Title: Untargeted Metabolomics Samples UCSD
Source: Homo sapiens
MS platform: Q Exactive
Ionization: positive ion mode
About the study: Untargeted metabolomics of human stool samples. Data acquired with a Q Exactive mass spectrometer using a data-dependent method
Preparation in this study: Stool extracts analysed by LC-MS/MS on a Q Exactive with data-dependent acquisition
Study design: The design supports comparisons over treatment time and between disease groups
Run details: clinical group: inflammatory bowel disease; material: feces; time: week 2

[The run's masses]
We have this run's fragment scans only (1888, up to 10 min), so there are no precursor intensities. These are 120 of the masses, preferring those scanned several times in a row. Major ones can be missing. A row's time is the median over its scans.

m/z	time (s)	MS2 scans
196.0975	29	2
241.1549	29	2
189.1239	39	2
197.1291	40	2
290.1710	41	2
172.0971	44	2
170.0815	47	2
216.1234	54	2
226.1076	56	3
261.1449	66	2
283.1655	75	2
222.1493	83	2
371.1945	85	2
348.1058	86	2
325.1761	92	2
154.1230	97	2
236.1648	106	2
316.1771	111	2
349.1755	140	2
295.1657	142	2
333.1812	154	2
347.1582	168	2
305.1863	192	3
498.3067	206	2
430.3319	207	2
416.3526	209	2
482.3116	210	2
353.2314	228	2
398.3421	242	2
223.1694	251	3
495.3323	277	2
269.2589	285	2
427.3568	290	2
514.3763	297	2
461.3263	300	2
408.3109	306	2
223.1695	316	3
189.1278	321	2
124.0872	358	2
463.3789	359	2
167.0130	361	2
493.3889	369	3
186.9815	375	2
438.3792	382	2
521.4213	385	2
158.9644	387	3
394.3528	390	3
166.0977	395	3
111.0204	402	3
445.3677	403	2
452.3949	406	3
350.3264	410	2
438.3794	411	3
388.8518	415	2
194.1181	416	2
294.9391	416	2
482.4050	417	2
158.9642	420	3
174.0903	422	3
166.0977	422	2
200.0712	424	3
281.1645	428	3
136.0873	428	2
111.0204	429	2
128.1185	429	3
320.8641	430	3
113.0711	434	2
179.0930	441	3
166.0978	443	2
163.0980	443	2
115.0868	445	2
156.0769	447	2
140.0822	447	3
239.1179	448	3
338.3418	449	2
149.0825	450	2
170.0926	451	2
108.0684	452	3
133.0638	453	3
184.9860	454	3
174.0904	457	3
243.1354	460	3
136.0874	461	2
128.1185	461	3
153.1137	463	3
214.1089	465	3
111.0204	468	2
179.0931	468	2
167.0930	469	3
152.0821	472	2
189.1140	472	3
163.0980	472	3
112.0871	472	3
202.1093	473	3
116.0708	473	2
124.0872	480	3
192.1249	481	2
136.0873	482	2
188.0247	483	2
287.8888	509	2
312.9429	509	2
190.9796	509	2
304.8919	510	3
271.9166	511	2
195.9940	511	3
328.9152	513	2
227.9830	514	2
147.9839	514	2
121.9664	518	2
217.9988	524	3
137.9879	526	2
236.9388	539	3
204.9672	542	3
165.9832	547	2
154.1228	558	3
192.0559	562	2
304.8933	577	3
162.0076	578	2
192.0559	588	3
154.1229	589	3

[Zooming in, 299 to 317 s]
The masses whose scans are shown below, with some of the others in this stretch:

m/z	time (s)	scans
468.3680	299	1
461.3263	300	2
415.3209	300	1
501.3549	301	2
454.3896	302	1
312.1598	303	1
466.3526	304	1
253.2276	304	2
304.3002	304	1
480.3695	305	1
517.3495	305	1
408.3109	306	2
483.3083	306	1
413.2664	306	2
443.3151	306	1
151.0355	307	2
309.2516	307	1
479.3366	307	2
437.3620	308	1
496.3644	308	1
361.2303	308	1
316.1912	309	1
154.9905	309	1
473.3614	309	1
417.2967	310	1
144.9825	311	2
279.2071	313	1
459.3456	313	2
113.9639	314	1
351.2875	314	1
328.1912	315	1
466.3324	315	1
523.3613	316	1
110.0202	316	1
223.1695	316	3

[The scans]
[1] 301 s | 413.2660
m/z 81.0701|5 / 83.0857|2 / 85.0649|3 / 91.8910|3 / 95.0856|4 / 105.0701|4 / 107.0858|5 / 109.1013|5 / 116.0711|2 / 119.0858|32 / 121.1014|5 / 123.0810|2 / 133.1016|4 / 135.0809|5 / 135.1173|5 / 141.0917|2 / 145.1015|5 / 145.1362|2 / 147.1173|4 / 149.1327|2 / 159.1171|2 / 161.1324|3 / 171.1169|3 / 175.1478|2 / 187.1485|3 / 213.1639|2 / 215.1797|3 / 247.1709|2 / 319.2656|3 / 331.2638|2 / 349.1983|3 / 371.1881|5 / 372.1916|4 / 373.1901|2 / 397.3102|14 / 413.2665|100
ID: Tentative composition C24H38NaO4+. (p = 0.80).
Possible structures for C24H38O4 [M+Na]+ (probability):
  Apocholic acid, CC(CCC(=O)O)C1CCC2=C3CCC4CC(O)CCC4(C)C3CC(O)C21C: 20%
  not listed: 80%
Annotated peaks:
  413.2665: C24H38NaO4+ precursor
  331.2638: C22H35O2+ loss of C2H3NaO2
  215.1797: C16H23+
  213.1639: C16H21+
  187.1485: C14H19+
  175.1478: C13H19+
  171.1169: C13H15+
  161.1324: C12H17+
  159.1171: C12H15+
  149.1327: C11H17+
  147.1173: C11H15+
  145.1015: C11H13+
  141.0917: C8H13O2+
  135.1173: C10H15+
  135.0809: C9H11O+
  133.1016: C10H13+
  123.0810: C8H11O+
  121.1014: C9H13+
  119.0858: C9H11+
  109.1013: C8H13+
  107.0858: C8H11+
  105.0701: C8H9+
  95.0856: C7H11+
  85.0649: C5H9O+
  83.0857: C6H11+
  81.0701: C6H9+

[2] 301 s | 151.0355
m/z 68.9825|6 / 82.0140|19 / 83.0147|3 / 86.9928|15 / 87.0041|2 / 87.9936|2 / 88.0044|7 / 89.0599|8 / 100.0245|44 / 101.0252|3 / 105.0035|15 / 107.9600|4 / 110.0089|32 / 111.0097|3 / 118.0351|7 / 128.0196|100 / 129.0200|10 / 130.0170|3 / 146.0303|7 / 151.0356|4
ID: Reads as magnesium adduct ion (MgC5H7N2O2+). (p = 0.79)

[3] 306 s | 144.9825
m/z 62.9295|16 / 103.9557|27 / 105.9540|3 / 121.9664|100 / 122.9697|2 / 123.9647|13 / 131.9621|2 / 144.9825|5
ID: Reads as inorganic or metal-containing ion. (p = 0.80)

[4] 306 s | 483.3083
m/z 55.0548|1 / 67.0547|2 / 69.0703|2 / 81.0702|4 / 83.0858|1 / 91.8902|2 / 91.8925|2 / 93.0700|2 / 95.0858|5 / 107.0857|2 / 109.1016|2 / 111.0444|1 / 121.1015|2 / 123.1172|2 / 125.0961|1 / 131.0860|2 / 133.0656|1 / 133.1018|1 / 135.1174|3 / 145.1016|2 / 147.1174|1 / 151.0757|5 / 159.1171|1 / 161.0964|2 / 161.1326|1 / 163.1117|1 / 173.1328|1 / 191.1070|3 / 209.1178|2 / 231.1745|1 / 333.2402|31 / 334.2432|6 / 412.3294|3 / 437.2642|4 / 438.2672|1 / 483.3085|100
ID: Tentative composition C28H44NaO5+. A better scan would help confirm this. (p = 0.72).
Annotated peaks:
  483.3085: C28H44NaO5+ precursor
  333.2402: C19H34NaO3+
  231.1745: C16H23O+
  209.1178: C12H17O3+
  191.1070: C12H15O2+
  173.1328: C13H17+
  163.1117: C11H15O+
  161.1326: C12H17+
  161.0964: C11H13O+
  159.1171: C12H15+
  151.0757: C9H11O2+
  147.1174: C11H15+
  145.1016: C11H13+
  135.1174: C10H15+
  133.1018: C10H13+
  133.0656: C9H9O+
  131.0860: C10H11+
  125.0961: C8H13O+
  123.1172: C9H15+
  121.1015: C9H13+
  111.0444: C6H7O2+
  109.1016: C8H13+
  107.0857: C8H11+
  95.0858: C7H11+
  93.0700: C7H9+
  83.0858: C6H11+
  81.0702: C6H9+
  69.0703: C5H9+
  67.0547: C5H7+
  55.0548: C4H7+

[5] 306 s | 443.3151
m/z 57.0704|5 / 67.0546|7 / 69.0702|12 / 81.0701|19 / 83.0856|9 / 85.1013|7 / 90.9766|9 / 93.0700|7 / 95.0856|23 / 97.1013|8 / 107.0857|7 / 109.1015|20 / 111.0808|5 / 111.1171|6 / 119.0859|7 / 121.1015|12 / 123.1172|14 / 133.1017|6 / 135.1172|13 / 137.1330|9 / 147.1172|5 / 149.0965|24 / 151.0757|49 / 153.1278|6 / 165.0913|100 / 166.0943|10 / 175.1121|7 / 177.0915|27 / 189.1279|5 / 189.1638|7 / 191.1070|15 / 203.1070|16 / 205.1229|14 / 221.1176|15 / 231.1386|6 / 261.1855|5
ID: The ion is C28H43O4+. (p = 0.99). Class: Prenol lipids.
Annotated peaks:
  261.1855: C17H25O2+
  231.1386: C15H19O2+
  221.1176: C13H17O3+
  205.1229: C13H17O2+
  203.1070: C13H15O2+
  191.1070: C12H15O2+
  189.1638: C14H21+
  189.1279: C13H17O+
  177.0915: C11H13O2+
  175.1121: C12H15O+
  165.0913: C10H13O2+
  153.1278: C10H17O+
  151.0757: C9H11O2+
  149.0965: C10H13O+
  147.1172: C11H15+
  137.1330: C10H17+
  135.1172: C10H15+
  133.1017: C10H13+
  123.1172: C9H15+
  121.1015: C9H13+
  119.0859: C9H11+
  111.1171: C8H15+
  111.0808: C7H11O+
  109.1015: C8H13+
  107.0857: C8H11+
  97.1013: C7H13+
  95.0856: C7H11+
  93.0700: C7H9+
  85.1013: C6H13+
  83.0856: C6H11+
  81.0701: C6H9+
  69.0702: C5H9+
  67.0546: C5H7+
  57.0704: C4H9+

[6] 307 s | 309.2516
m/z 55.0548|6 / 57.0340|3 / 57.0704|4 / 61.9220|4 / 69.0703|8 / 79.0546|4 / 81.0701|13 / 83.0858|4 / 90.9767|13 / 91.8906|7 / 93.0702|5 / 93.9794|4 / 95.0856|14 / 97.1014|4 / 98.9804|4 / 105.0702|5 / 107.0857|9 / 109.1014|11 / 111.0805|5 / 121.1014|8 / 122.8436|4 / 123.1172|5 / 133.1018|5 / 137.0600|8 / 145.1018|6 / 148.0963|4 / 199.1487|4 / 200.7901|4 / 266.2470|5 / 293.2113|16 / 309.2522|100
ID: Precursor loses HNCO to 266.2470. Fragments with one fitting formula: 109.1014 C8H13+, 107.0857 C8H11+, 105.0702 C8H9+, 97.1014 C7H13+, 95.0856 C7H11+, 93.0702 C7H9+, 83.0858 C6H11+, 81.0701 C6H9+, 79.0546 C6H7+, 69.0703 C5H9+, 57.0704 C4H9+, 57.0340 C3H5O+, 55.0548 C4H7+.

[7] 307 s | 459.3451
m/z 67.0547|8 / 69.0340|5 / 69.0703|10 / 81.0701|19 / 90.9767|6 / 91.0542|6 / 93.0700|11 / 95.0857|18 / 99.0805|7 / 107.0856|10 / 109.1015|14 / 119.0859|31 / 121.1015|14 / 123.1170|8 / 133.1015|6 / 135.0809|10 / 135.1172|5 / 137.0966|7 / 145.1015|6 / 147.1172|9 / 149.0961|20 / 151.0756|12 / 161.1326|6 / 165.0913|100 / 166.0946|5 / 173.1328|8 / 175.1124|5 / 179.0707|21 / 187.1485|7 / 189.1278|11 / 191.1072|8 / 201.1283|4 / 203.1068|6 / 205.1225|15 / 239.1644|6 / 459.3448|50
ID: Fragments with one fitting formula: 173.1328 C13H17+, 161.1326 C12H17+, 149.0961 C10H13O+, 147.1172 C11H15+, 145.1015 C11H13+, 137.0966 C9H13O+, 135.1172 C10H15+, 135.0809 C9H11O+, 133.1015 C10H13+, 123.1170 C9H15+, 121.1015 C9H13+, 119.0859 C9H11+, 109.1015 C8H13+, 107.0856 C8H11+, 99.0805 C6H11O+, 95.0857 C7H11+, 93.0700 C7H9+, 91.0542 C7H7+, 81.0701 C6H9+, 69.0703 C5H9+, 67.0547 C5H7+. Tentative formulas, best first: C27H48NaO4+ 0.15.

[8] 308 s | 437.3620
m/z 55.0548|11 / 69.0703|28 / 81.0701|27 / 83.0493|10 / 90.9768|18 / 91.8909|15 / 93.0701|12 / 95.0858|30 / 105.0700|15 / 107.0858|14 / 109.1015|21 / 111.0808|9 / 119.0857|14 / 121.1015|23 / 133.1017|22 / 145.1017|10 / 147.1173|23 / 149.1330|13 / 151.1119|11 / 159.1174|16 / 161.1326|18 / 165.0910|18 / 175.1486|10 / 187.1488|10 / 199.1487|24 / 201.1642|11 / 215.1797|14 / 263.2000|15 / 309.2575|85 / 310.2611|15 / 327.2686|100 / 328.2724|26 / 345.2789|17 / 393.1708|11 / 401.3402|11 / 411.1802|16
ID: C27H49O4+; most likely C27H48O4 as [M+H]+. No structure assigned. (p = 0.90). Class: Steroids and steroid derivatives.
Annotated peaks:
  215.1797: C16H23+
  201.1642: C15H21+
  199.1487: C15H19+
  187.1488: C14H19+
  175.1486: C13H19+
  165.0910: C10H13O2+
  161.1326: C12H17+
  159.1174: C12H15+
  151.1119: C10H15O+
  149.1330: C11H17+
  147.1173: C11H15+
  145.1017: C11H13+
  133.1017: C10H13+
  121.1015: C9H13+
  119.0857: C9H11+
  111.0808: C7H11O+
  109.1015: C8H13+
  107.0858: C8H11+
  105.0700: C8H9+
  95.0858: C7H11+
  93.0701: C7H9+
  83.0493: C5H7O+
  81.0701: C6H9+
  69.0703: C5H9+
  55.0548: C4H7+

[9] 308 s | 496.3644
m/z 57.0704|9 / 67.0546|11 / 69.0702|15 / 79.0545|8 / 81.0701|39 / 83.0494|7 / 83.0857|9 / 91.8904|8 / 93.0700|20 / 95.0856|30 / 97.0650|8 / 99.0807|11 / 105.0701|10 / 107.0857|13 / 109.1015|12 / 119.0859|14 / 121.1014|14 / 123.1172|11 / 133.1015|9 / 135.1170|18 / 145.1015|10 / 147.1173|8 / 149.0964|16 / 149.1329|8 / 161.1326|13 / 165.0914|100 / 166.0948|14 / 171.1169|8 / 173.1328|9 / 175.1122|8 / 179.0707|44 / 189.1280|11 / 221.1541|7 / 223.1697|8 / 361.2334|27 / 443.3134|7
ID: C28H50NO6+; most likely C28H46O6 as [M+NH4]+. No structure assigned. A better scan would help confirm this. (p = 0.81).
Annotated peaks:
  223.1697: C14H23O2+
  221.1541: C14H21O2+
  189.1280: C13H17O+
  179.0707: C10H11O3+
  175.1122: C12H15O+
  173.1328: C13H17+
  171.1169: C13H15+
  165.0914: C10H13O2+
  161.1326: C12H17+
  149.1329: C11H17+
  149.0964: C10H13O+
  147.1173: C11H15+
  145.1015: C11H13+
  135.1170: C10H15+
  133.1015: C10H13+
  123.1172: C9H15+
  121.1014: C9H13+
  119.0859: C9H11+
  109.1015: C8H13+
  107.0857: C8H11+
  105.0701: C8H9+
  99.0807: C6H11O+
  97.0650: C6H9O+
  95.0856: C7H11+
  93.0700: C7H9+
  83.0857: C6H11+
  83.0494: C5H7O+
  81.0701: C6H9+
  79.0545: C6H7+
  69.0702: C5H9+
  67.0546: C5H7+
  57.0704: C4H9+

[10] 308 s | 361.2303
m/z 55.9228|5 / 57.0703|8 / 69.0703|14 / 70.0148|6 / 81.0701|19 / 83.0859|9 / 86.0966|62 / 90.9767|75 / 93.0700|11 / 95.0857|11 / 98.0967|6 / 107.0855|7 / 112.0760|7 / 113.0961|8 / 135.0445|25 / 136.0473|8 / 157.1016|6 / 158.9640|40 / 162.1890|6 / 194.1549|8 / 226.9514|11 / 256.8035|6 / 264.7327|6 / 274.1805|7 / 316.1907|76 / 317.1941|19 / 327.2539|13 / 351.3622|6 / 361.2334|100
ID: Fragments with one fitting formula: 157.1016 C12H13+, 113.0961 C7H13O+, 112.0760 C6H10NO+, 107.0855 C8H11+, 98.0967 C6H12N+, 95.0857 C7H11+, 93.0700 C7H9+, 86.0966 C5H12N+, 83.0859 C6H11+, 81.0701 C6H9+, 69.0703 C5H9+, 57.0703 C4H9+. Commonly read as 86.0966 (leucine or isoleucine immonium), though other structures fit.

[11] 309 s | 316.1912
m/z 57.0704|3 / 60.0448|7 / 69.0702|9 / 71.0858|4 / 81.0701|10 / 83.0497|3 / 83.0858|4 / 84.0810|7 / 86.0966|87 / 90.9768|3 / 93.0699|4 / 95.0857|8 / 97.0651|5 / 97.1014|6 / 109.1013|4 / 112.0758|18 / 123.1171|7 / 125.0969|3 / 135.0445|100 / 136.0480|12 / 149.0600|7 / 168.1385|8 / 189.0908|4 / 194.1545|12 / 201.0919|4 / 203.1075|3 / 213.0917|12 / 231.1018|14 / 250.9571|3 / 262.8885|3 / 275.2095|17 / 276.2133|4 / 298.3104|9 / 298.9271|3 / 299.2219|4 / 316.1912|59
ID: Tentatively piperettine, O=C(CCCCC=Cc1ccc2c(c1)OCO2)N1CCCCC1 (C19H25NO3, [M+H]+). (p = 0.58). Class: Benzodioxoles.
Possible structures for C19H25NO3 [M+H]+ (probability):
  piperettine, O=C(CCCCC=Cc1ccc2c(c1)OCO2)N1CCCCC1: 58%
  not listed: 42%
Annotated peaks:
  316.1912: C19H26NO3+ precursor
  231.1018: C14H15O3+ loss of C5H11N
  213.0917: C14H13O2+
  194.1545: C12H20NO+
  189.0908: C12H13O2+
  168.1385: C10H18NO+
  149.0600: C9H9O2+
  135.0445: C8H7O2+
  123.1171: C9H15+
  112.0758: C6H10NO+
  109.1013: C8H13+
  97.1014: C7H13+
  97.0651: C6H9O+
  95.0857: C7H11+
  86.0966: C5H12N+
  84.0810: C5H10N+
  83.0858: C6H11+
  81.0701: C6H9+
  69.0702: C5H9+
  60.0448: C2H6NO+

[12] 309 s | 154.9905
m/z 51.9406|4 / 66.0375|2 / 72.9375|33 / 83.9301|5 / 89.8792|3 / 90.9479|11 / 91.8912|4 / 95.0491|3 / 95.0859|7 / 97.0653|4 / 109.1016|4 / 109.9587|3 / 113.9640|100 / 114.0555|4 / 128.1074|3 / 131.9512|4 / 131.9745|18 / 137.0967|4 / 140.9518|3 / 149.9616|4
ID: Reads as inorganic or metal-containing ion. (p = 0.80)

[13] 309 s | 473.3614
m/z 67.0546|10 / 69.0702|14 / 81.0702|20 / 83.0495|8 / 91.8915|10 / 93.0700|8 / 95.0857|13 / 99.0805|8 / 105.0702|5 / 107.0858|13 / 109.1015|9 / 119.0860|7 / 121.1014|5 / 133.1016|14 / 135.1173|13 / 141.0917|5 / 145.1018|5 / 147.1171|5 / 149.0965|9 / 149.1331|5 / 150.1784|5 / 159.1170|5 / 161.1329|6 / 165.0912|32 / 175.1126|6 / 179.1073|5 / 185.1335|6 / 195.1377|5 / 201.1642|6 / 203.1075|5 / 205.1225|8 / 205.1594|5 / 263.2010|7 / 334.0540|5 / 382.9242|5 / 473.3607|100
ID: Tentative composition C30H49O4+. (p = 0.73).
Annotated peaks:
  473.3607: C30H49O4+ precursor
  263.2010: C17H27O2+
  205.1594: C14H21O+
  205.1225: C13H17O2+
  203.1075: C13H15O2+
  201.1642: C15H21+
  195.1377: C12H19O2+
  185.1335: C14H17+
  179.1073: C11H15O2+
  175.1126: C12H15O+
  165.0912: C10H13O2+
  161.1329: C12H17+
  159.1170: C12H15+
  149.1331: C11H17+
  149.0965: C10H13O+
  147.1171: C11H15+
  145.1018: C11H13+
  141.0917: C8H13O2+
  135.1173: C10H15+
  133.1016: C10H13+
  121.1014: C9H13+
  119.0860: C9H11+
  109.1015: C8H13+
  107.0858: C8H11+
  105.0702: C8H9+
  99.0805: C6H11O+
  95.0857: C7H11+
  93.0700: C7H9+
  83.0495: C5H7O+
  81.0702: C6H9+
  69.0702: C5H9+
  67.0546: C5H7+

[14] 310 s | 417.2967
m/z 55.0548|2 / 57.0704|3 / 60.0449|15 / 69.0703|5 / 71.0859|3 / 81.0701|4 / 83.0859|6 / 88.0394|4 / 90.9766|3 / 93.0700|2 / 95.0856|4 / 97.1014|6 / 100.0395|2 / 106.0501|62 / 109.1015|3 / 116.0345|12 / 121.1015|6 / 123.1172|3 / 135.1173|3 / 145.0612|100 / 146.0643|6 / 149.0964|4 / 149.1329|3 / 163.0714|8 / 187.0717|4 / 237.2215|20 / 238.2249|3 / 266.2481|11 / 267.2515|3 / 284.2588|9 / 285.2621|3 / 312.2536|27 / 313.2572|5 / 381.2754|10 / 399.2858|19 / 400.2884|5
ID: C21H41N2O6+; most likely C21H40N2O6 as [M+H]+. No structure assigned. (p = 1.00). Class: Carboxylic acids and derivatives.
Possible structures for C21H40N2O6 [M+H]+ (probability):
  CCCCCCCCCCCCCC(O)CC(=O)NCC(=O)NC(CO)C(=O)O (in silico): 15%
  CC(C)CCCCCCCCCCC(O)CC(=O)NCC(=O)NC(CO)C(=O)O (in silico): 6%
  not listed: 79%
Annotated peaks:
  399.2858: C21H39N2O5+ loss of H2O
  381.2754: C21H37N2O4+ loss of 2 H2O
  312.2536: C18H34NO3+
  284.2588: C17H34NO2+
  266.2481: C17H32NO+
  237.2215: C16H29O+
  187.0717: C7H11N2O4+
  163.0714: C5H11N2O4+
  149.0964: C10H13O+
  145.0612: C5H9N2O3+
  121.1015: C9H13+
  116.0345: C4H6NO3+
  106.0501: C3H8NO3+
  97.1014: C7H13+
  95.0856: C7H11+
  88.0394: C3H6NO2+
  83.0859: C6H11+
  81.0701: C6H9+
  69.0703: C5H9+
  60.0449: C2H6NO+

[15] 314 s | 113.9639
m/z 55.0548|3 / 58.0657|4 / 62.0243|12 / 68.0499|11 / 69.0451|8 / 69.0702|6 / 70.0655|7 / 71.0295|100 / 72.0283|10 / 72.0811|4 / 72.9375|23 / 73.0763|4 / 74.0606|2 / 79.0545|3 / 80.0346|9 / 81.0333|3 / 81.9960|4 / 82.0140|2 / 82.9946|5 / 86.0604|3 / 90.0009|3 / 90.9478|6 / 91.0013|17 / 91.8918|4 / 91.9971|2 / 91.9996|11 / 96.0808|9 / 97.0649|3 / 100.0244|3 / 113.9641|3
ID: Not annotated.

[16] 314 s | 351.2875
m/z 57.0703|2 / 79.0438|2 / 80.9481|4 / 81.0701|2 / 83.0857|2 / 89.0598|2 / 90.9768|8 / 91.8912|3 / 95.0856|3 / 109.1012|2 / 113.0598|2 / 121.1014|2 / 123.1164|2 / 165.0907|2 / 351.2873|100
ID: Fragments with one fitting formula: 121.1014 C9H13+, 113.0598 C6H9O2+, 109.1012 C8H13+, 95.0856 C7H11+, 89.0598 C4H9O2+, 83.0857 C6H11+, 81.0701 C6H9+, 57.0703 C4H9+. Commonly read as 89.0598 (polyethylene glycol unit), though other structures fit.

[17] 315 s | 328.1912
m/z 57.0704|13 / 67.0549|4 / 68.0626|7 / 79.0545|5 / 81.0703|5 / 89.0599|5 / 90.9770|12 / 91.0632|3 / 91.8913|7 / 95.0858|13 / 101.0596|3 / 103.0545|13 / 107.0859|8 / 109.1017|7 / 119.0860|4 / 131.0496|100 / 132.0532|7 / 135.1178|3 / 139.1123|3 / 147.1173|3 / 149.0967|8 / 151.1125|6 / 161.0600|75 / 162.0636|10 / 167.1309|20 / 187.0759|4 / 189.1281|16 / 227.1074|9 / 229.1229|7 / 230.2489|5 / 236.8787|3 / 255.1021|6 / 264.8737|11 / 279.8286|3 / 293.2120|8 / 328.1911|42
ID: The ion is C20H26NO3+. (p = 1.00). Class: Benzodioxoles.
Annotated peaks:
  328.1911: C20H26NO3+ precursor
  255.1021: C16H15O3+ loss of C4H11N
  229.1229: C15H17O2+ loss of C5H9NO
  227.1074: C15H15O2+
  189.1281: C13H17O+
  161.0600: C10H9O2+
  151.1125: C10H15O+
  149.0967: C10H13O+
  131.0496: C9H7O+
  119.0860: C9H11+
  109.1017: C8H13+
  107.0859: C8H11+
  103.0545: C8H7+
  95.0858: C7H11+
  81.0703: C6H9+
  79.0545: C6H7+
  57.0704: C4H9+

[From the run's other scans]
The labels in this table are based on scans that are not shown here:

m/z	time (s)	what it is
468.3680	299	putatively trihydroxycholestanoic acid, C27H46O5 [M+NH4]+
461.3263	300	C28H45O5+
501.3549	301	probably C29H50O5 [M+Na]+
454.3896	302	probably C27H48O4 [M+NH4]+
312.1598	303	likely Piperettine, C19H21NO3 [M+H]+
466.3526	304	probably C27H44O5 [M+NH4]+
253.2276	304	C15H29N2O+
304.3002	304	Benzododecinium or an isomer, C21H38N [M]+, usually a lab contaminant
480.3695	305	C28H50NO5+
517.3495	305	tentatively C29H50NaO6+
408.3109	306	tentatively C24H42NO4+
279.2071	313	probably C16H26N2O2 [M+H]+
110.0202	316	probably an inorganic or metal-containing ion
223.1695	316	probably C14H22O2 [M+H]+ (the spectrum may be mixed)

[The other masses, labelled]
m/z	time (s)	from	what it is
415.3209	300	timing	probably [M+H-2H2O]+ of the molecule that gives 468.3680 (putatively trihydroxycholestanoic acid)
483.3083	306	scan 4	tentatively C28H44NaO5+
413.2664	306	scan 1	tentatively C24H38NaO4+
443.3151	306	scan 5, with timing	probably [M+H-2H2O]+ of the molecule that gives 496.3644 (C28H46O6)
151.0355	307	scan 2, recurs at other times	probably a magnesium adduct ion (perhaps background, or a peak's tail)
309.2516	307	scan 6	no label
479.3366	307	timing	probably [M+H]+ of the molecule that gives 496.3644 (C28H46O6)
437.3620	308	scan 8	probably C27H48O4 [M+H]+
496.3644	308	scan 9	probably C28H46O6 [M+NH4]+
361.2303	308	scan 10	no label
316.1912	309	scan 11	tentatively piperettine, C19H25NO3 [M+H]+
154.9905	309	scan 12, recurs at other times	probably an inorganic or metal-containing ion (perhaps background, or a peak's tail)
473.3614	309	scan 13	tentatively C30H49O4+
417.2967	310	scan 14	probably C21H40N2O6 [M+H]+
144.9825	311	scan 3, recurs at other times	probably an inorganic or metal-containing ion (perhaps background, or a peak's tail)
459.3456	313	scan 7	no label
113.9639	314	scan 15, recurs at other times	no label (perhaps background, or a peak's tail)
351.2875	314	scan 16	no label
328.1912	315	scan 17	C20H26NO3+
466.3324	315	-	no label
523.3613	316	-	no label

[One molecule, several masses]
- At 299 s, 2 masses probably come from one molecule, putatively trihydroxycholestanoic acid (C27H46O5): 468.3680 [M+NH4]+ and 415.3209 [M+H-2H2O]+.
- At 308 s, 3 masses probably come from one molecule, C28H46O6: 496.3644 [M+NH4]+, 479.3366 [M+H]+ and 443.3151 [M+H-2H2O]+.